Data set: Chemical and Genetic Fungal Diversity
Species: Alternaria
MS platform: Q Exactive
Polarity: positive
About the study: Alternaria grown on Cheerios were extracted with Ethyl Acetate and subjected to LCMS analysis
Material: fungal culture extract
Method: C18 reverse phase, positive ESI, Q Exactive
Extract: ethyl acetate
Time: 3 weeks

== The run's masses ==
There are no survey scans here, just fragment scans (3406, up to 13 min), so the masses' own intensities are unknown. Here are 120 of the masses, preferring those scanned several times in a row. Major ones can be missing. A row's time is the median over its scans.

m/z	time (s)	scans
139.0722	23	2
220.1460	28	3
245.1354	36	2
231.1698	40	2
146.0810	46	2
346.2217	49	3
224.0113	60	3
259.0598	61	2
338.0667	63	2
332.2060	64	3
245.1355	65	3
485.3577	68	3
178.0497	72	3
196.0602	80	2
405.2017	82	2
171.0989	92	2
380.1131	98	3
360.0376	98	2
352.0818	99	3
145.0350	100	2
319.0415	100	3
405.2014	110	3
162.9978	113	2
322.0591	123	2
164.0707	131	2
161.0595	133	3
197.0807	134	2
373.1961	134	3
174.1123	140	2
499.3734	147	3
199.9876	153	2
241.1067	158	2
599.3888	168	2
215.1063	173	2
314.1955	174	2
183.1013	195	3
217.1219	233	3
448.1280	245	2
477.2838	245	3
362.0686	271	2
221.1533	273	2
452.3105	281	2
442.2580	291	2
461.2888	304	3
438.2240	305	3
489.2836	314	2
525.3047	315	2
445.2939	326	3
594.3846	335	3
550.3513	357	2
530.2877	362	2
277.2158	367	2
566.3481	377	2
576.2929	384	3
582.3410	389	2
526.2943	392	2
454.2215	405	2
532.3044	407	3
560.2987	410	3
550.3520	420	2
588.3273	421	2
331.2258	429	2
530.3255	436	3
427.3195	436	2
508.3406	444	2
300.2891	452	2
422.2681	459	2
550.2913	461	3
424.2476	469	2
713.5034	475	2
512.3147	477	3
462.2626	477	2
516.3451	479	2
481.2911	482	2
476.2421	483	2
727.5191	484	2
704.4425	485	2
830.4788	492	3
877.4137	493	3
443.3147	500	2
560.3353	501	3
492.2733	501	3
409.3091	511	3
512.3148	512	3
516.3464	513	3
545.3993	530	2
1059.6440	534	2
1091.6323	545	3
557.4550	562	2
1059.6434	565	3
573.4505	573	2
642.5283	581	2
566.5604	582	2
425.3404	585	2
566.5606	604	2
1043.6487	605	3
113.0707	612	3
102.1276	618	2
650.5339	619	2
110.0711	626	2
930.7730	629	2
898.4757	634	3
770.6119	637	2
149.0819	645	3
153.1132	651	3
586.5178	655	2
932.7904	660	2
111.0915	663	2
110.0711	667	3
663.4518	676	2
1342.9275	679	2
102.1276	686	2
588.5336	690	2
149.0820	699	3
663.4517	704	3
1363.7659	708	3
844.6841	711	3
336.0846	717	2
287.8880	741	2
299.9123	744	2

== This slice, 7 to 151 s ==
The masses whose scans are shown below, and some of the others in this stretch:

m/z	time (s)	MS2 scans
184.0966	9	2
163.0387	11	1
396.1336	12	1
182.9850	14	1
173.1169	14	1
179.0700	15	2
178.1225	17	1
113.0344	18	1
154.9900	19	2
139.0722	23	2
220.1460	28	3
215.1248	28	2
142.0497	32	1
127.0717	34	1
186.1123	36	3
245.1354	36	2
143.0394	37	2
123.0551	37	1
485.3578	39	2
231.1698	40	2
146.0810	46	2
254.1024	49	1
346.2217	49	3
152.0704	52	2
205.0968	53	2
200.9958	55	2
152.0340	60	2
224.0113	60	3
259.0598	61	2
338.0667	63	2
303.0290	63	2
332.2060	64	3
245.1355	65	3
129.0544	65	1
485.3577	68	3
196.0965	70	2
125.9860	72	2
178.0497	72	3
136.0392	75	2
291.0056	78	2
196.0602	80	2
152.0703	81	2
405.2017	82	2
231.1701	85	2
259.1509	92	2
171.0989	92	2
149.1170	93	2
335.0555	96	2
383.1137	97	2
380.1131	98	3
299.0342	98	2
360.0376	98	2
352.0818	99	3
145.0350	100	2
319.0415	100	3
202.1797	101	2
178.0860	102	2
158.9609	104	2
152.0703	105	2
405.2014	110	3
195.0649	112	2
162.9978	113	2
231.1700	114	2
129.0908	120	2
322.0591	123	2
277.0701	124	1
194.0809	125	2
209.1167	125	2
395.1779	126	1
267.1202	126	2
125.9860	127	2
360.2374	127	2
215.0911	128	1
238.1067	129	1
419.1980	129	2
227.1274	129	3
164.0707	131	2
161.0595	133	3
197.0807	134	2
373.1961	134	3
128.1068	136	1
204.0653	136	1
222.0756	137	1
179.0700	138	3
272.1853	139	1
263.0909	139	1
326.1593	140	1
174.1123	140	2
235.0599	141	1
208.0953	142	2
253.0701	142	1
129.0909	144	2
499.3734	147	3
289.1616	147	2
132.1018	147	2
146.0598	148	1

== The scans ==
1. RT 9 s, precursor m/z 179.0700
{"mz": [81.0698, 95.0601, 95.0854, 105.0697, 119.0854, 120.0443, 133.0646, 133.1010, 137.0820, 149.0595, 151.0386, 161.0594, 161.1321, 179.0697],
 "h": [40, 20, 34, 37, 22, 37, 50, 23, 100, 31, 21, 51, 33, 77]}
C10H11O3+; most likely C10H10O3 as [M+H]+. No structure assigned. Estimated probability 0.83.
Fragment ions:
179.0697 = C10H11O3+ precursor
161.0594 = C10H9O2+ (loss of H2O)
151.0386 = C8H7O3+ (loss of C2H4)
149.0595 = C9H9O2+ (loss of CH2O)
133.0646 = C9H9O+ (loss of CH2O2)
105.0697 = C8H9+ (loss of C2H2O3)
95.0854 = C7H11+ (loss of C3O3)
81.0698 = C6H9+ (loss of C4H2O3)

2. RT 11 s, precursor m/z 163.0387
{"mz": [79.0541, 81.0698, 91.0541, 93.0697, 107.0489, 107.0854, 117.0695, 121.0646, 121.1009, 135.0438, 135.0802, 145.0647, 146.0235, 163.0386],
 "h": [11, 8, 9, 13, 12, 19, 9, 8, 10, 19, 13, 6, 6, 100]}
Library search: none. No formula scored well. Neutral losses: CO to 135.0438. Fragments with one fitting formula: 107.0489 C7H7O+, 91.0541 C7H7+.

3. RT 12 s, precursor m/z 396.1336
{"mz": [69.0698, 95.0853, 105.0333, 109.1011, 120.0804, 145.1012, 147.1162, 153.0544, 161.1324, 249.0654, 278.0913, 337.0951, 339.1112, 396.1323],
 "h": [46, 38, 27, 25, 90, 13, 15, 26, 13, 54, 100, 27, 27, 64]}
Likely CN1C(=O)c2ccccc2-n2c(nc3ccccc3c2=O)C12OC2c1ccccc1 or a close isomer (C24H17N3O3, [M+H]+). Estimated probability 0.87. Likely class: Pyrimidodiazepines.
Fragment ions:
396.1323 = C24H18N3O3+ precursor
339.1112 = C22H15N2O2+ (loss of C2H3NO)
278.0913 = C16H12N3O2+ (loss of C8H6O)
249.0654 = C15H9N2O2+ (loss of C9H9NO)
153.0544 = C8H9O3+
120.0804 = C8H10N+
105.0333 = C7H5O+
Possible structures for C24H17N3O3 [M+H]+ (probability):
0.42 CN1C(=O)c2ccccc2-n2c(nc3ccccc3c2=O)C12OC2c1ccccc1
0.58 something else

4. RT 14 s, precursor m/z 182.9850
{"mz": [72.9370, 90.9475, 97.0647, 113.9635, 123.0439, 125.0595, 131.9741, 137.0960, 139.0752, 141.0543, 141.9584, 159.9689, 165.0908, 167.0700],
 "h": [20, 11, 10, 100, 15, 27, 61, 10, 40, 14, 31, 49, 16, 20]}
Reads as iron adduct ion (FeC5H7N2O2+). Estimated probability 0.94.

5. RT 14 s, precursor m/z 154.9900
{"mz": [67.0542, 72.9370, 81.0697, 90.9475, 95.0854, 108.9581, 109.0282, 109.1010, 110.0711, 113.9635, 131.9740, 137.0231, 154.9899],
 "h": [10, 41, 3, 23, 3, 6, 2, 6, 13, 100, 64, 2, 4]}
Reads as inorganic or metal-containing ion. Estimated probability 0.80.

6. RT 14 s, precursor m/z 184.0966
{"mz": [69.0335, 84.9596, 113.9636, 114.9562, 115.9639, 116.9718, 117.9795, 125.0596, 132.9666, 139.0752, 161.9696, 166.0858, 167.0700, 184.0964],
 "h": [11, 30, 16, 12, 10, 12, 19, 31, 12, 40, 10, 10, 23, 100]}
Ion formula C9H14NO3+; adduct and structure open.

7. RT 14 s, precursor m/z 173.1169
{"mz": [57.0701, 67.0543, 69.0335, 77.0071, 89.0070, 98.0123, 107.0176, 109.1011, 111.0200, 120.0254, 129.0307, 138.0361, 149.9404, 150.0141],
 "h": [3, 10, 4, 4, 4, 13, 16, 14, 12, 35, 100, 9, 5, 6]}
Ion formula probably C9H17O3+. Much of the strong signal is not assigned to this ion.

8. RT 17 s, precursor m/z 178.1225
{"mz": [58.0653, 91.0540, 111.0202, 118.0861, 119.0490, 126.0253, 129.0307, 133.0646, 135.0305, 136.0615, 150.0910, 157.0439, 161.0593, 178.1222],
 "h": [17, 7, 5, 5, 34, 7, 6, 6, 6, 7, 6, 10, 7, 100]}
Ion formula C11H16NO+; adduct and structure open.

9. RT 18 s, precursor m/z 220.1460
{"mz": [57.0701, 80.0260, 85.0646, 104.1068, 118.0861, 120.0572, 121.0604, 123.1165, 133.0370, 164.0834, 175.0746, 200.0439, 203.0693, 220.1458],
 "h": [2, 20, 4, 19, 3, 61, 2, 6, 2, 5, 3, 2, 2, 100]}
C11H23ClNO+; most likely C11H22ClNO as [M+H]+. No structure assigned. Estimated probability 0.74.
Fragment ions:
220.1458 = C11H23ClNO+ precursor
164.0834 = C7H15ClNO+ (loss of C4H8)
123.1165 = C9H15+
120.0572 = C5H11ClN+ (loss of C6H12O)
104.1068 = C5H14NO+ (loss of C6H9Cl)
85.0646 = C5H9O+ (loss of C6H14ClN)
80.0260 = C2H7ClN+ (loss of C9H16O)
Possible structures for C11H22ClNO [M+H]+ (probability):
0.16 CC1(C)CC(O)CC(C)(C)N1CCCl (in silico)
0.84 something else

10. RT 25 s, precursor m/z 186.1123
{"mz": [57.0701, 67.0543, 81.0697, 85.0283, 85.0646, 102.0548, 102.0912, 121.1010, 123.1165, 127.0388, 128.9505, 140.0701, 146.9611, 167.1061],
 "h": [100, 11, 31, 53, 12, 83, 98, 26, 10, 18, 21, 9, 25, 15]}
C9H16NO3+; most likely C9H15NO3 as [M+H]+. No structure assigned. Estimated probability 0.83.
Fragment ions:
140.0701 = C7H10NO2+ (loss of C2H6O)
127.0388 = C6H7O3+ (loss of C3H9N)
102.0912 = C5H12NO+ (loss of C4H4O2)
102.0548 = C4H8NO2+ (loss of C5H8O)
85.0646 = C5H9O+ (loss of C4H7NO2)
85.0283 = C4H5O2+ (loss of C5H11NO)
81.0697 = C6H9+ (loss of C3H7NO3)
67.0543 = C5H7+ (loss of C4H9NO3)
57.0701 = C4H9+ (loss of C5H7NO3)
Possible structures for C9H15NO3 [M+H]+ (probability):
0.07 CC(=O)CC(=O)NC(=O)CC(C)C (in silico)
0.06 2-methyl-N-(3-oxobutanoyl)butanamide, CCC(C)C(=O)NC(=O)CC(C)=O
0.04 N-(3-oxobutanoyl)pentanamide, CCCCC(=O)NC(=O)CC(C)=O
0.83 something else

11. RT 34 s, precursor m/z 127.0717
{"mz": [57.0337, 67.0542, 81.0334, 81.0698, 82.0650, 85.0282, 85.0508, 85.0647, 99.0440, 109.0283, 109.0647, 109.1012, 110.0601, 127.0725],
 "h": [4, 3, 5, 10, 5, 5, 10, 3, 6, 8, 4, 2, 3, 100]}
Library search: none. No formula scored well.

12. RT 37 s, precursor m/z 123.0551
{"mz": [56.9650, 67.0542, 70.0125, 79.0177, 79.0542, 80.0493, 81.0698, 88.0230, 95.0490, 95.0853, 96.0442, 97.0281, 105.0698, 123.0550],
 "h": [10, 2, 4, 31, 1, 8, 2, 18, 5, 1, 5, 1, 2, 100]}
C6H7N2O+; most likely C6H6N2O as [M+H]+. No structure assigned. Estimated probability 0.95.
Fragment ions:
123.0550 = C6H7N2O+ precursor
96.0442 = C5H6NO+ (loss of HCN)
80.0493 = C5H6N+ (loss of HNCO)
79.0177 = C5H3O+ (loss of CH4N2)
67.0542 = C5H7+ (loss of CN2O)
Possible structures for C6H6N2O [M+H]+ (probability):
0.21 Nicotinamide, NC(=O)c1cccnc1
0.79 something else

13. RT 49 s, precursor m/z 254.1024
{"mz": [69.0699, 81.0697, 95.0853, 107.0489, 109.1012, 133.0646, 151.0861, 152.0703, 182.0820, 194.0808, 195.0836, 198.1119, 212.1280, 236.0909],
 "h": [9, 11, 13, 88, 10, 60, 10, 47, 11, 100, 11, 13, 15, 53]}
C12H16NO5+; most likely C12H15NO5 as [M+H]+. No structure assigned. Estimated probability 0.82.
Fragment ions:
236.0909 = C12H14NO4+ (loss of H2O)
198.1119 = C10H16NO3+ (loss of C2O2)
194.0808 = C10H12NO3+ (loss of C2H4O2)
152.0703 = C8H10NO2+ (loss of C4H6O3)
133.0646 = C9H9O+ (loss of C3H7NO4)
109.1012 = C8H13+ (loss of C4H3NO5)
107.0489 = C7H7O+ (loss of C5H9NO4)
95.0853 = C7H11+ (loss of C5H5NO5)
81.0697 = C6H9+ (loss of C6H7NO5)
69.0699 = C5H9+ (loss of C7H7NO5)

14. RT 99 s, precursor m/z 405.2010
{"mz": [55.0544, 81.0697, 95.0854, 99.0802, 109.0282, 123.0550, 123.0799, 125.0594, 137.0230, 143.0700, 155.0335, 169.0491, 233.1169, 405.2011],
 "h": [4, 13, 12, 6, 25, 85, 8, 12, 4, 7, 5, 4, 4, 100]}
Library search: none. Ranked ion formulas (unconfirmed): C21H29N2O6+, score 0.67. Assuming C21H29N2O6+: peaks explained: 233.1169 C14H17O3+, 169.0491 C8H9O4+, 155.0335 C7H7O4+, 143.0700 C7H11O3+, 137.0230 C7H5O3+, 125.0594 C7H9O2+, 123.0799 C8H11O+, 123.0550 C6H7N2O+, 109.0282 C6H5O2+, 99.0802 C6H11O+, 95.0854 C7H11+, 81.0697 C6H9+, 55.0544 C4H7+.

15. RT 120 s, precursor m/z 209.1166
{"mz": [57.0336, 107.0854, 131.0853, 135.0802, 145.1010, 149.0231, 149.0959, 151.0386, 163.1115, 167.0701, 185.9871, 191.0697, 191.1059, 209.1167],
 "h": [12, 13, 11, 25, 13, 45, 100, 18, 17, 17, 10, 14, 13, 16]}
Ion formula C12H17O3+; adduct and structure open. Estimated probability 1.00.
Fragment ions:
209.1167 = C12H17O3+ precursor
191.1059 = C12H15O2+ (loss of H2O)
167.0701 = C9H11O3+ (loss of C3H6)
163.1115 = C11H15O+ (loss of CH2O2)
151.0386 = C8H7O3+ (loss of C4H10)
149.0959 = C10H13O+ (loss of C2H4O2)
145.1010 = C11H13+ (loss of CH2O2 + H2O)
135.0802 = C9H11O+ (loss of C3H6O2)
131.0853 = C10H11+ (loss of C2H6O3)
107.0854 = C8H11+ (loss of C4H6O3)
57.0336 = C3H5O+ (loss of C9H12O2)

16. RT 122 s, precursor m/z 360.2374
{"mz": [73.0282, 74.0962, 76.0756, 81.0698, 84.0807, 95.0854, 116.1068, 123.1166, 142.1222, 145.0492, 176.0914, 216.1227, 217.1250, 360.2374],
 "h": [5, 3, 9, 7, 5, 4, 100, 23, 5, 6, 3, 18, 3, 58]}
C18H34NO6+; most likely C18H33NO6 as [M+H]+. No structure assigned. Estimated probability 0.95.
Fragment ions:
360.2374 = C18H34NO6+ precursor
216.1227 = C10H18NO4+ (loss of C8H16O2)
145.0492 = C6H9O4+
142.1222 = C8H16NO+
123.1166 = C9H15+
116.1068 = C6H14NO+
84.0807 = C5H10N+
81.0698 = C6H9+
76.0756 = C3H10NO+
73.0282 = C3H5O2+

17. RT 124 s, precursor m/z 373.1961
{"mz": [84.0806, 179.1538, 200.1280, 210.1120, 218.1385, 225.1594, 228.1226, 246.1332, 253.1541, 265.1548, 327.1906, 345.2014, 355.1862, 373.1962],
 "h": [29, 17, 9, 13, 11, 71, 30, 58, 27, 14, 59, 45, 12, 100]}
Ion formula C17H29N2O7+; adduct and structure open. Estimated probability 0.99.
Fragment ions:
373.1962 = C17H29N2O7+ precursor
355.1862 = C17H27N2O6+ (loss of H2O)
345.2014 = C16H29N2O6+ (loss of CO)
327.1906 = C16H27N2O5+ (loss of CH2O2)
265.1548 = C14H21N2O3+ (loss of C3H8O4)
253.1541 = C13H21N2O3+ (loss of C4H8O4)
246.1332 = C11H20NO5+ (loss of C6H9NO2)
228.1226 = C11H18NO4+ (loss of C6H11NO3)
225.1594 = C12H21N2O2+ (loss of C5H8O5)
218.1385 = C10H20NO4+ (loss of C7H9NO3)
210.1120 = C11H16NO3+ (loss of C6H13NO4)
200.1280 = C10H18NO3+ (loss of C7H11NO4)
179.1538 = C11H19N2+ (loss of C6H10O7)
84.0806 = C5H10N+

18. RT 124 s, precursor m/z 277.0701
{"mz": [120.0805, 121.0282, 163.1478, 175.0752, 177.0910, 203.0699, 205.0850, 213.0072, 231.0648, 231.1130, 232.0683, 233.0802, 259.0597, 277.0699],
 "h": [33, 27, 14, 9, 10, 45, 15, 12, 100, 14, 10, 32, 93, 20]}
Best formula C14H12O6 as [M+H]+; not identified further.
Fragment ions:
277.0699 = C14H13O6+ precursor
259.0597 = C14H11O5+ (loss of H2O)
233.0802 = C13H13O4+ (loss of CO2)
231.0648 = C13H11O4+ (loss of CH2O2)
205.0850 = C12H13O3+ (loss of C2O3)
203.0699 = C12H11O3+ (loss of C2H2O3)
177.0910 = C11H13O2+ (loss of C3O4)
175.0752 = C11H11O2+ (loss of C3H2O4)
121.0282 = C7H5O2+ (loss of C7H8O4)

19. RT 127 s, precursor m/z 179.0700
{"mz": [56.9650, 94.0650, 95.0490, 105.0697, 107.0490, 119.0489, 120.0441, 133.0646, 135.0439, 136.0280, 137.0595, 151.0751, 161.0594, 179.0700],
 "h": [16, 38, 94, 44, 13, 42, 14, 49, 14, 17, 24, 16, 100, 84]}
Ion formula C10H11O3+; adduct and structure open. Estimated probability 1.00.
Fragment ions:
179.0700 = C10H11O3+ precursor
161.0594 = C10H9O2+ (loss of H2O)
151.0751 = C9H11O2+ (loss of CO)
137.0595 = C8H9O2+ (loss of C2H2O)
135.0439 = C8H7O2+ (loss of C2H4O)
133.0646 = C9H9O+ (loss of CH2O2)
119.0489 = C8H7O+ (loss of C2H4O2)
107.0490 = C7H7O+ (loss of C3H4O2)
105.0697 = C8H9+ (loss of C2H2O3)
95.0490 = C6H7O+ (loss of C4H4O2)

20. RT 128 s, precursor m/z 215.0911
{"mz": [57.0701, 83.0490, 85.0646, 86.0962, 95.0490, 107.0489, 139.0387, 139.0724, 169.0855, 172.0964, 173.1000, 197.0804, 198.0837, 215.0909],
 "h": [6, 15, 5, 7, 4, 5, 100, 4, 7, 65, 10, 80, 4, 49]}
C10H15O5+; most likely C10H14O5 as [M+H]+. No structure assigned. Estimated probability 0.97.
Fragment ions:
215.0909 = C10H15O5+ precursor
197.0804 = C10H13O4+ (loss of H2O)
169.0855 = C9H13O3+ (loss of CH2O2)
139.0387 = C7H7O3+ (loss of C3H8O2)
107.0489 = C7H7O+ (loss of C3H8O4)
95.0490 = C6H7O+ (loss of C4H8O4)
85.0646 = C5H9O+ (loss of C5H6O4)
83.0490 = C5H7O+ (loss of C5H8O4)
57.0701 = C4H9+ (loss of C6H6O5)
Possible structures for C10H14O5 [M+H]+ (probability):
0.08 COc1cc(C(O)C(C)O)oc(=O)c1C (in silico)
0.03 COc1cc(=O)oc(C(O)C(C)O)c1C (in silico)
0.89 something else

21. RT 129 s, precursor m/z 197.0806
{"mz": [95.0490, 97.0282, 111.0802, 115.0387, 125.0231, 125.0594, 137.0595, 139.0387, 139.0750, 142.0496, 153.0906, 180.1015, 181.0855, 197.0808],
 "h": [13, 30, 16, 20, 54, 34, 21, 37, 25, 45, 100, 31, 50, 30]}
Ion formula C10H13O4+; adduct and structure open. Estimated probability 0.99.
Fragment ions:
197.0808 = C10H13O4+ precursor
153.0906 = C9H13O2+ (loss of CO2)
139.0750 = C8H11O2+ (loss of C2H2O2)
139.0387 = C7H7O3+ (loss of C3H6O)
137.0595 = C8H9O2+ (loss of C2H4O2)
125.0594 = C7H9O2+ (loss of C3H4O2)
125.0231 = C6H5O3+ (loss of C4H8O)
115.0387 = C5H7O3+ (loss of C5H6O)
111.0802 = C7H11O+ (loss of C3H2O3)
97.0282 = C5H5O2+ (loss of C5H8O2)
95.0490 = C6H7O+ (loss of C4H6O3)

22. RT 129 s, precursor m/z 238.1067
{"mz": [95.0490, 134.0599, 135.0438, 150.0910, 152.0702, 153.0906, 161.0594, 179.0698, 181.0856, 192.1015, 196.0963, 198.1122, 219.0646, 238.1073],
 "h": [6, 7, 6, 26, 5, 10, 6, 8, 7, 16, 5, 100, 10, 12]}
Ion formula C12H16NO4+; adduct and structure open. Estimated probability 0.98.
Fragment ions:
238.1073 = C12H16NO4+ precursor
196.0963 = C10H14NO3+ (loss of C2H2O)
192.1015 = C11H14NO2+ (loss of CH2O2)
181.0856 = C10H13O3+ (loss of C2H3NO)
179.0698 = C10H11O3+ (loss of C2H5NO)
161.0594 = C10H9O2+ (loss of C2H7NO2)
153.0906 = C9H13O2+ (loss of C3H3NO2)
152.0702 = C8H10NO2+ (loss of C4H6O2)
150.0910 = C9H12NO+ (loss of C3H4O3)
135.0438 = C8H7O2+ (loss of C4H9NO2)
134.0599 = C8H8NO+ (loss of C4H8O3)
95.0490 = C6H7O+ (loss of C6H9NO3)

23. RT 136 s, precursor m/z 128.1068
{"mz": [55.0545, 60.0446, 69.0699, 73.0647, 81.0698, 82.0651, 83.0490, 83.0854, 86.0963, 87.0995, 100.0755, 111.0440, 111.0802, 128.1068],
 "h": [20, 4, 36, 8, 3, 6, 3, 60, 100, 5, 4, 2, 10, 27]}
Ion formula C7H14NO+; adduct and structure open. Estimated probability 1.00.
Fragment ions:
128.1068 = C7H14NO+ precursor
111.0802 = C7H11O+ (loss of NH3)
86.0963 = C5H12N+ (loss of C2H2O)
83.0854 = C6H11+ (loss of CH3NO)
82.0651 = C5H8N+ (loss of C2H6O)
73.0647 = C4H9O+ (loss of C3H5N)
69.0699 = C5H9+ (loss of C2H5NO)
60.0446 = C2H6NO+ (loss of C5H8)
55.0545 = C4H7+ (loss of C3H7NO)

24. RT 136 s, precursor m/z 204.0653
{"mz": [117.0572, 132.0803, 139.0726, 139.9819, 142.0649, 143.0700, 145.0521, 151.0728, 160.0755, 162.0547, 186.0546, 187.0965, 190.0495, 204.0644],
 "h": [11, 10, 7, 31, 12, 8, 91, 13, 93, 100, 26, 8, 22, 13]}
Ion formula C11H10NO3+; adduct and structure open. Estimated probability 1.00.
Fragment ions:
204.0644 = C11H10NO3+ precursor
190.0495 = C10H8NO3+ (loss of CH2)
186.0546 = C11H8NO2+ (loss of H2O)
162.0547 = C9H8NO2+ (loss of C2H2O)
160.0755 = C10H10NO+ (loss of CO2)
145.0521 = C9H7NO+•
142.0649 = C10H8N+ (loss of CH2O3)
132.0803 = C9H10N+ (loss of C2O3)
117.0572 = C8H7N+•

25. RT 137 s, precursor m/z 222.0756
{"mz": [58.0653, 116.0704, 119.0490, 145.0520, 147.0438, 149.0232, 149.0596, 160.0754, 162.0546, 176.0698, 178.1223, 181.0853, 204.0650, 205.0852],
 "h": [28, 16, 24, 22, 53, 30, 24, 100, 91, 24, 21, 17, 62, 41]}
C11H12NO4+; most likely C11H11NO4 as [M+H]+. No structure assigned. Estimated probability 0.84.
Fragment ions:
204.0650 = C11H10NO3+ (loss of H2O)
176.0698 = C10H10NO2+ (loss of CH2O2)
162.0546 = C9H8NO2+ (loss of C2H4O2)
160.0754 = C10H10NO+ (loss of CH2O3)
149.0596 = C9H9O2+ (loss of C2H3NO2)
149.0232 = C8H5O3+ (loss of C3H7NO)
147.0438 = C9H7O2+ (loss of C2H5NO2)
145.0520 = C9H7NO+•
119.0490 = C8H7O+ (loss of C3H5NO3)
58.0653 = C3H8N+ (loss of C8H4O4)

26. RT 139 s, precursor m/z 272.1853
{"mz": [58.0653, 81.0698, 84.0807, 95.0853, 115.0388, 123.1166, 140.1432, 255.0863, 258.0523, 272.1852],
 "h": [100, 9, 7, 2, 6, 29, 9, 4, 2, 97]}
C14H26NO4+; most likely C14H25NO4 as [M+H]+. No structure assigned. Estimated probability 0.97.
Fragment ions:
272.1852 = C14H26NO4+ precursor
140.1432 = C9H18N+ (loss of C5H8O4)
123.1166 = C9H15+ (loss of C5H11NO4)
115.0388 = C5H7O3+ (loss of C9H19NO)
84.0807 = C5H10N+ (loss of C9H16O4)
81.0698 = C6H9+ (loss of C8H17NO4)
58.0653 = C3H8N+
Possible structures for C14H25NO4 [M+H]+ (probability):
0.25 COC(=O)CCC(=O)OC1CC(C)(C)NC(C)(C)C1
0.23 CC1(C)CC(OC(=O)CCCC(=O)O)CC(C)(C)N1
0.04 CC(CC(=O)OC1CC(C)(C)NC(C)(C)C1)C(=O)O
0.48 something else

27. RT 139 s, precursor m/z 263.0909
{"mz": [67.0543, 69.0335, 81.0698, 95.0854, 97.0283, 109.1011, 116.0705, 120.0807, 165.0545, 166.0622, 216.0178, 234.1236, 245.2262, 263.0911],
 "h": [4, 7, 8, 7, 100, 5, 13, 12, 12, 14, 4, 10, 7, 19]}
Formula only (level 4): ion C14H15O5+; adduct uncertain.
Fragment ions:
263.0911 = C14H15O5+ precursor
166.0622 = C9H10O3+•
165.0545 = C9H9O3+ (loss of C5H6O2)
97.0283 = C5H5O2+ (loss of C9H10O3)
95.0854 = C7H11+ (loss of C7H4O5)
81.0698 = C6H9+ (loss of C8H6O5)
69.0335 = C4H5O+ (loss of C10H10O4)
67.0543 = C5H7+ (loss of C9H8O5)

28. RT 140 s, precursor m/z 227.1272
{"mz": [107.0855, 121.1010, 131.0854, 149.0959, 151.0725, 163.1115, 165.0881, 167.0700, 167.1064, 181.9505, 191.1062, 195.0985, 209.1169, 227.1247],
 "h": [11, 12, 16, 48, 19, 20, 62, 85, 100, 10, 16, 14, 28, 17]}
C12H19O4+; most likely C12H18O4 as [M+H]+. No structure assigned. Estimated probability 0.95.
Fragment ions:
227.1247 = C12H19O4+ precursor
209.1169 = C12H17O3+ (loss of H2O)
191.1062 = C12H15O2+ (loss of 2 H2O)
167.1064 = C10H15O2+ (loss of C2H4O2)
167.0700 = C9H11O3+ (loss of C3H8O)
163.1115 = C11H15O+ (loss of CH2O2 + H2O)
149.0959 = C10H13O+ (loss of C2H6O3)
131.0854 = C10H11+
107.0855 = C8H11+ (loss of C4H8O4)

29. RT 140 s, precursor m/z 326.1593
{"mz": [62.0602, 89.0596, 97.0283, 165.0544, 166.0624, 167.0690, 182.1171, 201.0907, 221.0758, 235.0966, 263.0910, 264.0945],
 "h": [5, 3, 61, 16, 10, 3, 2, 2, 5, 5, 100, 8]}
C16H24NO6+; most likely C16H20O6 as [M+NH4]+. No structure assigned. Estimated probability 0.97.
Fragment ions:
263.0910 = C14H15O5+
235.0966 = C13H15O4+ (loss of C3H9NO2)
166.0624 = C9H10O3+•
165.0544 = C9H9O3+ (loss of C7H15NO3)
97.0283 = C5H5O2+

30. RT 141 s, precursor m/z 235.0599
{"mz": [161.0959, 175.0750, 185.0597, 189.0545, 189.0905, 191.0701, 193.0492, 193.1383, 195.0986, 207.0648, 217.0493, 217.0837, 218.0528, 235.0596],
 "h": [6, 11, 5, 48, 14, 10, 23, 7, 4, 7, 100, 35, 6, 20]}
C12H11O5+; most likely C12H10O5 as [M+H]+. No structure assigned. Estimated probability 0.91.
Fragment ions:
235.0596 = C12H11O5+ precursor
217.0493 = C12H9O4+ (loss of H2O)
207.0648 = C11H11O4+ (loss of CO)
193.0492 = C10H9O4+ (loss of C2H2O)
191.0701 = C11H11O3+ (loss of CO2)
189.0545 = C11H9O3+ (loss of CH2O2)
Possible structures for C12H10O5 [M+H]+ (probability):
0.12 Cc1cc(=O)c2c(CC(=O)O)cc(O)cc2o1
0.08 Anhydrobrazilic Acid, COc1ccc2c(=O)c(CC(=O)O)coc2c1
0.04 6-acetyl-5,7-dihydroxy-2-methylchromen-4-one, CC(=O)c1c(O)cc2oc(C)cc(=O)c2c1O
0.76 something else

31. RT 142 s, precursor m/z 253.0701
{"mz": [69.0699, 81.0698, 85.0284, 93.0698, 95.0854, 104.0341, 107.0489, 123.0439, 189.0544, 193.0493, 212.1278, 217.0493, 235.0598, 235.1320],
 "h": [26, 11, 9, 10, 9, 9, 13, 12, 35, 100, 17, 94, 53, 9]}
C12H13O6+; most likely C12H12O6 as [M+H]+. No structure assigned. Estimated probability 0.97.
Fragment ions:
235.0598 = C12H11O5+ (loss of H2O)
217.0493 = C12H9O4+ (loss of 2 H2O)
193.0493 = C10H9O4+ (loss of C2H4O2)
189.0544 = C11H9O3+ (loss of CH2O2 + H2O)
123.0439 = C7H7O2+ (loss of C5H6O4)
107.0489 = C7H7O+ (loss of C5H6O5)
93.0698 = C7H9+ (loss of C5H4O6)
85.0284 = C4H5O2+ (loss of C8H8O4)
81.0698 = C6H9+ (loss of C6H4O6)
69.0699 = C5H9+ (loss of C7H4O6)
Possible structures for C12H12O6 [M+H]+ (probability):
0.12 CC1(O)CC(=O)c2c(CC(=O)O)cc(O)cc2O1 (in silico)
0.88 something else

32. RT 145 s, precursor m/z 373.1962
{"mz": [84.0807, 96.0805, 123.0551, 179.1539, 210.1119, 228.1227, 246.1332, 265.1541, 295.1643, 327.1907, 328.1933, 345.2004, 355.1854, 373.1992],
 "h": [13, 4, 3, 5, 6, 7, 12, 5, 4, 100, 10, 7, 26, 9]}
C17H29N2O7+; most likely C17H28N2O7 as [M+H]+. No structure assigned. Estimated probability 0.94.
Fragment ions:
373.1992 = C17H29N2O7+ precursor
355.1854 = C17H27N2O6+ (loss of H2O)
345.2004 = C16H29N2O6+ (loss of CO)
327.1907 = C16H27N2O5+ (loss of CH2O2)
265.1541 = C14H21N2O3+ (loss of C3H8O4)
246.1332 = C11H20NO5+ (loss of C6H9NO2)
228.1227 = C11H18NO4+ (loss of C6H11NO3)
210.1119 = C11H16NO3+ (loss of C6H13NO4)
179.1539 = C11H19N2+ (loss of C6H10O7)
96.0805 = C6H10N+
84.0807 = C5H10N+

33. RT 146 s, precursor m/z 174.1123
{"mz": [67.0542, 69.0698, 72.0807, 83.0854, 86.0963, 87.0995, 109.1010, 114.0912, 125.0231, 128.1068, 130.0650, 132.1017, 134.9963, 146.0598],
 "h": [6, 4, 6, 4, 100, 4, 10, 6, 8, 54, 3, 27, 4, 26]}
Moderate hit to N-acetyl-l-leucine, CC(=O)NC(CC(C)C)C(=O)O; C8H15NO3 as [M+H]+. The formula is firmer than the structure. The spectrum does not separate it from N-Acetyl-D-allo-isoleucine (CCC(C)C(N=C(C)O)C(=O)O).
Fragment ions:
132.1017 = C6H14NO2+ (loss of C2H2O)
128.1068 = C7H14NO+ (loss of CH2O2)
86.0963 = C5H12N+ (loss of C3H4O3)

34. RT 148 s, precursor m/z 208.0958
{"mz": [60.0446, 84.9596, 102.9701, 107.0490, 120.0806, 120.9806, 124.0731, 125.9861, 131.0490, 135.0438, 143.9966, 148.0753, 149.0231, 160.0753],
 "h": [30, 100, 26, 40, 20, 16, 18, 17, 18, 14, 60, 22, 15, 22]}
Ion formula probably C11H14NO3+.

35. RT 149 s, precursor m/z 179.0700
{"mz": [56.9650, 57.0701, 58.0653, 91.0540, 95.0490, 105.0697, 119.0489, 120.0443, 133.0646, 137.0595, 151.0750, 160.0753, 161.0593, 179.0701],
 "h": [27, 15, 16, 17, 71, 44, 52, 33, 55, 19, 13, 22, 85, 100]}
C10H11O3+; most likely C10H10O3 as [M+H]+. No structure assigned. Estimated probability 0.88.
Fragment ions:
179.0701 = C10H11O3+ precursor
161.0593 = C10H9O2+ (loss of H2O)
151.0750 = C9H11O2+ (loss of CO)
137.0595 = C8H9O2+ (loss of C2H2O)
133.0646 = C9H9O+ (loss of CH2O2)
119.0489 = C8H7O+ (loss of C2H4O2)
105.0697 = C8H9+ (loss of C2H2O3)
95.0490 = C6H7O+ (loss of C4H4O2)
91.0540 = C7H7+ (loss of C3H4O3)

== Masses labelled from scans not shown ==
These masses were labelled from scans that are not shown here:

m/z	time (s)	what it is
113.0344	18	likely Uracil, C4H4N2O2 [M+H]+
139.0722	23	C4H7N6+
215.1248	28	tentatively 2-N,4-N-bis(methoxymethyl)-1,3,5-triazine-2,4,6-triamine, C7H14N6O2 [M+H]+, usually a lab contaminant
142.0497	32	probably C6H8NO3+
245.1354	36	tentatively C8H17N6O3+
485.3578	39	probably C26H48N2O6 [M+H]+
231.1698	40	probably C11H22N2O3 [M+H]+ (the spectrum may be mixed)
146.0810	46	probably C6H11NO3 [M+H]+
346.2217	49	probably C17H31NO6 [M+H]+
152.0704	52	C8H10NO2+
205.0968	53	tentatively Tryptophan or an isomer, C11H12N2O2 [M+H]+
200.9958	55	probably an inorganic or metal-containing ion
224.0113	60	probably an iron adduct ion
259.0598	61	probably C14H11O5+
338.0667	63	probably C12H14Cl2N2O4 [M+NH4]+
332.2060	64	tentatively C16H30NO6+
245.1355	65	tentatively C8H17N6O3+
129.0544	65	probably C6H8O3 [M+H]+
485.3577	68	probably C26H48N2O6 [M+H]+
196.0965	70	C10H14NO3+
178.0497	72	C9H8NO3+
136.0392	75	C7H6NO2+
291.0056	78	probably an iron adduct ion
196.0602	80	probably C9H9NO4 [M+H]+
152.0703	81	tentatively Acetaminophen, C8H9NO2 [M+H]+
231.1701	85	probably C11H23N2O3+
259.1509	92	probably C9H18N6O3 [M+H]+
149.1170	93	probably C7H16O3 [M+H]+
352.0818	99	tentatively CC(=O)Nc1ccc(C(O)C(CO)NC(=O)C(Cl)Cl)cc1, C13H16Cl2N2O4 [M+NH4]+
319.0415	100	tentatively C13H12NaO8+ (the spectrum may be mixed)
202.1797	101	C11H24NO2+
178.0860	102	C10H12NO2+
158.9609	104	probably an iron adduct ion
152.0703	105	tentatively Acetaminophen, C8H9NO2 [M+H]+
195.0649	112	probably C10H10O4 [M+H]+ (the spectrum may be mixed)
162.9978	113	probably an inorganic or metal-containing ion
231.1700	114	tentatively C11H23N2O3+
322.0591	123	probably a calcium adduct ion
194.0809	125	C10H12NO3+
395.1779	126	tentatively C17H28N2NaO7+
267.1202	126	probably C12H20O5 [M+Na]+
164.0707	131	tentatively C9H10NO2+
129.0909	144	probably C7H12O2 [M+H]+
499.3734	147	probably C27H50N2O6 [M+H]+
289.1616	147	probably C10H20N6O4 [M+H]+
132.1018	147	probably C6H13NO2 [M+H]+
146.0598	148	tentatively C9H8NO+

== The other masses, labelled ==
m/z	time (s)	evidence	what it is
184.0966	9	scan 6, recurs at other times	probably C9H14NO3+ (perhaps background, or a peak's tail)
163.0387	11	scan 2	unlabelled
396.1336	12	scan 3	likely CN1C(=O)c2ccccc2-n2c(nc3ccccc3c2=O)C12OC2c1ccccc1 or an isomer, C24H17N3O3 [M+H]+
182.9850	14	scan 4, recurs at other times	probably an iron adduct ion (perhaps background, or a peak's tail)
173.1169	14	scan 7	tentatively C9H17O3+ (the spectrum may be mixed)
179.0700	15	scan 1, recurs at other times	probably C10H10O3 [M+H]+ (perhaps background, or a peak's tail)
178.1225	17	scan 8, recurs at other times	probably C11H16NO+ (perhaps background, or a peak's tail)
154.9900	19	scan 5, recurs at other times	probably an inorganic or metal-containing ion (perhaps background, or a peak's tail)
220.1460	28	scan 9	probably C11H22ClNO [M+H]+
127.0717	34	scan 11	unlabelled
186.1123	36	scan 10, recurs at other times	probably C9H15NO3 [M+H]+ (perhaps background, or a peak's tail)
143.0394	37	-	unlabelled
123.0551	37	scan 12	probably C6H6N2O [M+H]+
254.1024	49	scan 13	probably C12H15NO5 [M+H]+
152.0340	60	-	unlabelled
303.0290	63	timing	probably [M+H-H2O]+ of the molecule that gives 338.0667 (C12H14Cl2N2O4)
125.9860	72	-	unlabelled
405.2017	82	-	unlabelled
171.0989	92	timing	probably [M+Na]+ of the molecule that gives 149.1170 (C7H16O3)
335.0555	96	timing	probably [M+H]+ of the molecule that gives 352.0818 (tentatively CC(=O)Nc1ccc(C(O)C(CO)NC(=O)C(Cl)Cl)cc1)
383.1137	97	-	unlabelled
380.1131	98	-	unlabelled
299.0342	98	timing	probably [M+H-2H2O]+ of the molecule that gives 352.0818 (tentatively CC(=O)Nc1ccc(C(O)C(CO)NC(=O)C(Cl)Cl)cc1)
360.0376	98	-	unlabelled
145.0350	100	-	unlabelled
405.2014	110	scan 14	unlabelled
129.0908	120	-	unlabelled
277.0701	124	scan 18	probably C14H12O6 [M+H]+
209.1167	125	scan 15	C12H17O3+
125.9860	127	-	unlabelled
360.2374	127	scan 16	probably C18H33NO6 [M+H]+
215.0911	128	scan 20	probably C10H14O5 [M+H]+
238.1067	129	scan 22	C12H16NO4+
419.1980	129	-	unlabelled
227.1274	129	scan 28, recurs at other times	probably C12H18O4 [M+H]+ (perhaps background, or a peak's tail)
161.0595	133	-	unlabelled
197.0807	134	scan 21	C10H13O4+
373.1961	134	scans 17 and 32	probably C17H28N2O7 [M+H]+
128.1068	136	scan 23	C7H14NO+
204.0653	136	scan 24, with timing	probably [M+H-H2O]+ of the molecule that gives 222.0756 (C11H11NO4)
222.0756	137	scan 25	probably C11H11NO4 [M+H]+
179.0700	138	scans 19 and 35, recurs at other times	probably C10H10O3 [M+H]+ (perhaps background, or a peak's tail)
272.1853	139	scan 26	probably C14H25NO4 [M+H]+
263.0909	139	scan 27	C14H15O5+
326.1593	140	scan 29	probably C16H20O6 [M+NH4]+
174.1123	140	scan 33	tentatively N-acetyl-l-leucine or an isomer, C8H15NO3 [M+H]+
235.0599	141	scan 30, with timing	probably [M+H-H2O]+ of the molecule that gives 253.0701 (C12H12O6)
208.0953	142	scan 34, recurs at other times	tentatively C11H14NO3+ (perhaps background, or a peak's tail)
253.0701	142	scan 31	probably C12H12O6 [M+H]+

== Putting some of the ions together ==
- At 63 s, 2 masses probably come from one molecule, C12H14Cl2N2O4: 338.0667 [M+NH4]+ and 303.0290 [M+H-H2O]+.
- At 93 s, 2 masses probably come from one molecule, C7H16O3: 149.1170 [M+H]+ and 171.0989 [M+Na]+.
- At 99 s, 3 masses probably come from one molecule, tentatively CC(=O)Nc1ccc(C(O)C(CO)NC(=O)C(Cl)Cl)cc1 (C13H16Cl2N2O4): 352.0818 [M+NH4]+, 335.0555 [M+H]+ and 299.0342 [M+H-2H2O]+.
- At 137 s, 2 masses probably come from one molecule, C11H11NO4: 222.0756 [M+H]+ and 204.0653 [M+H-H2O]+.
- At 142 s, 2 masses probably come from one molecule, C12H12O6: 253.0701 [M+H]+ and 235.0599 [M+H-H2O]+.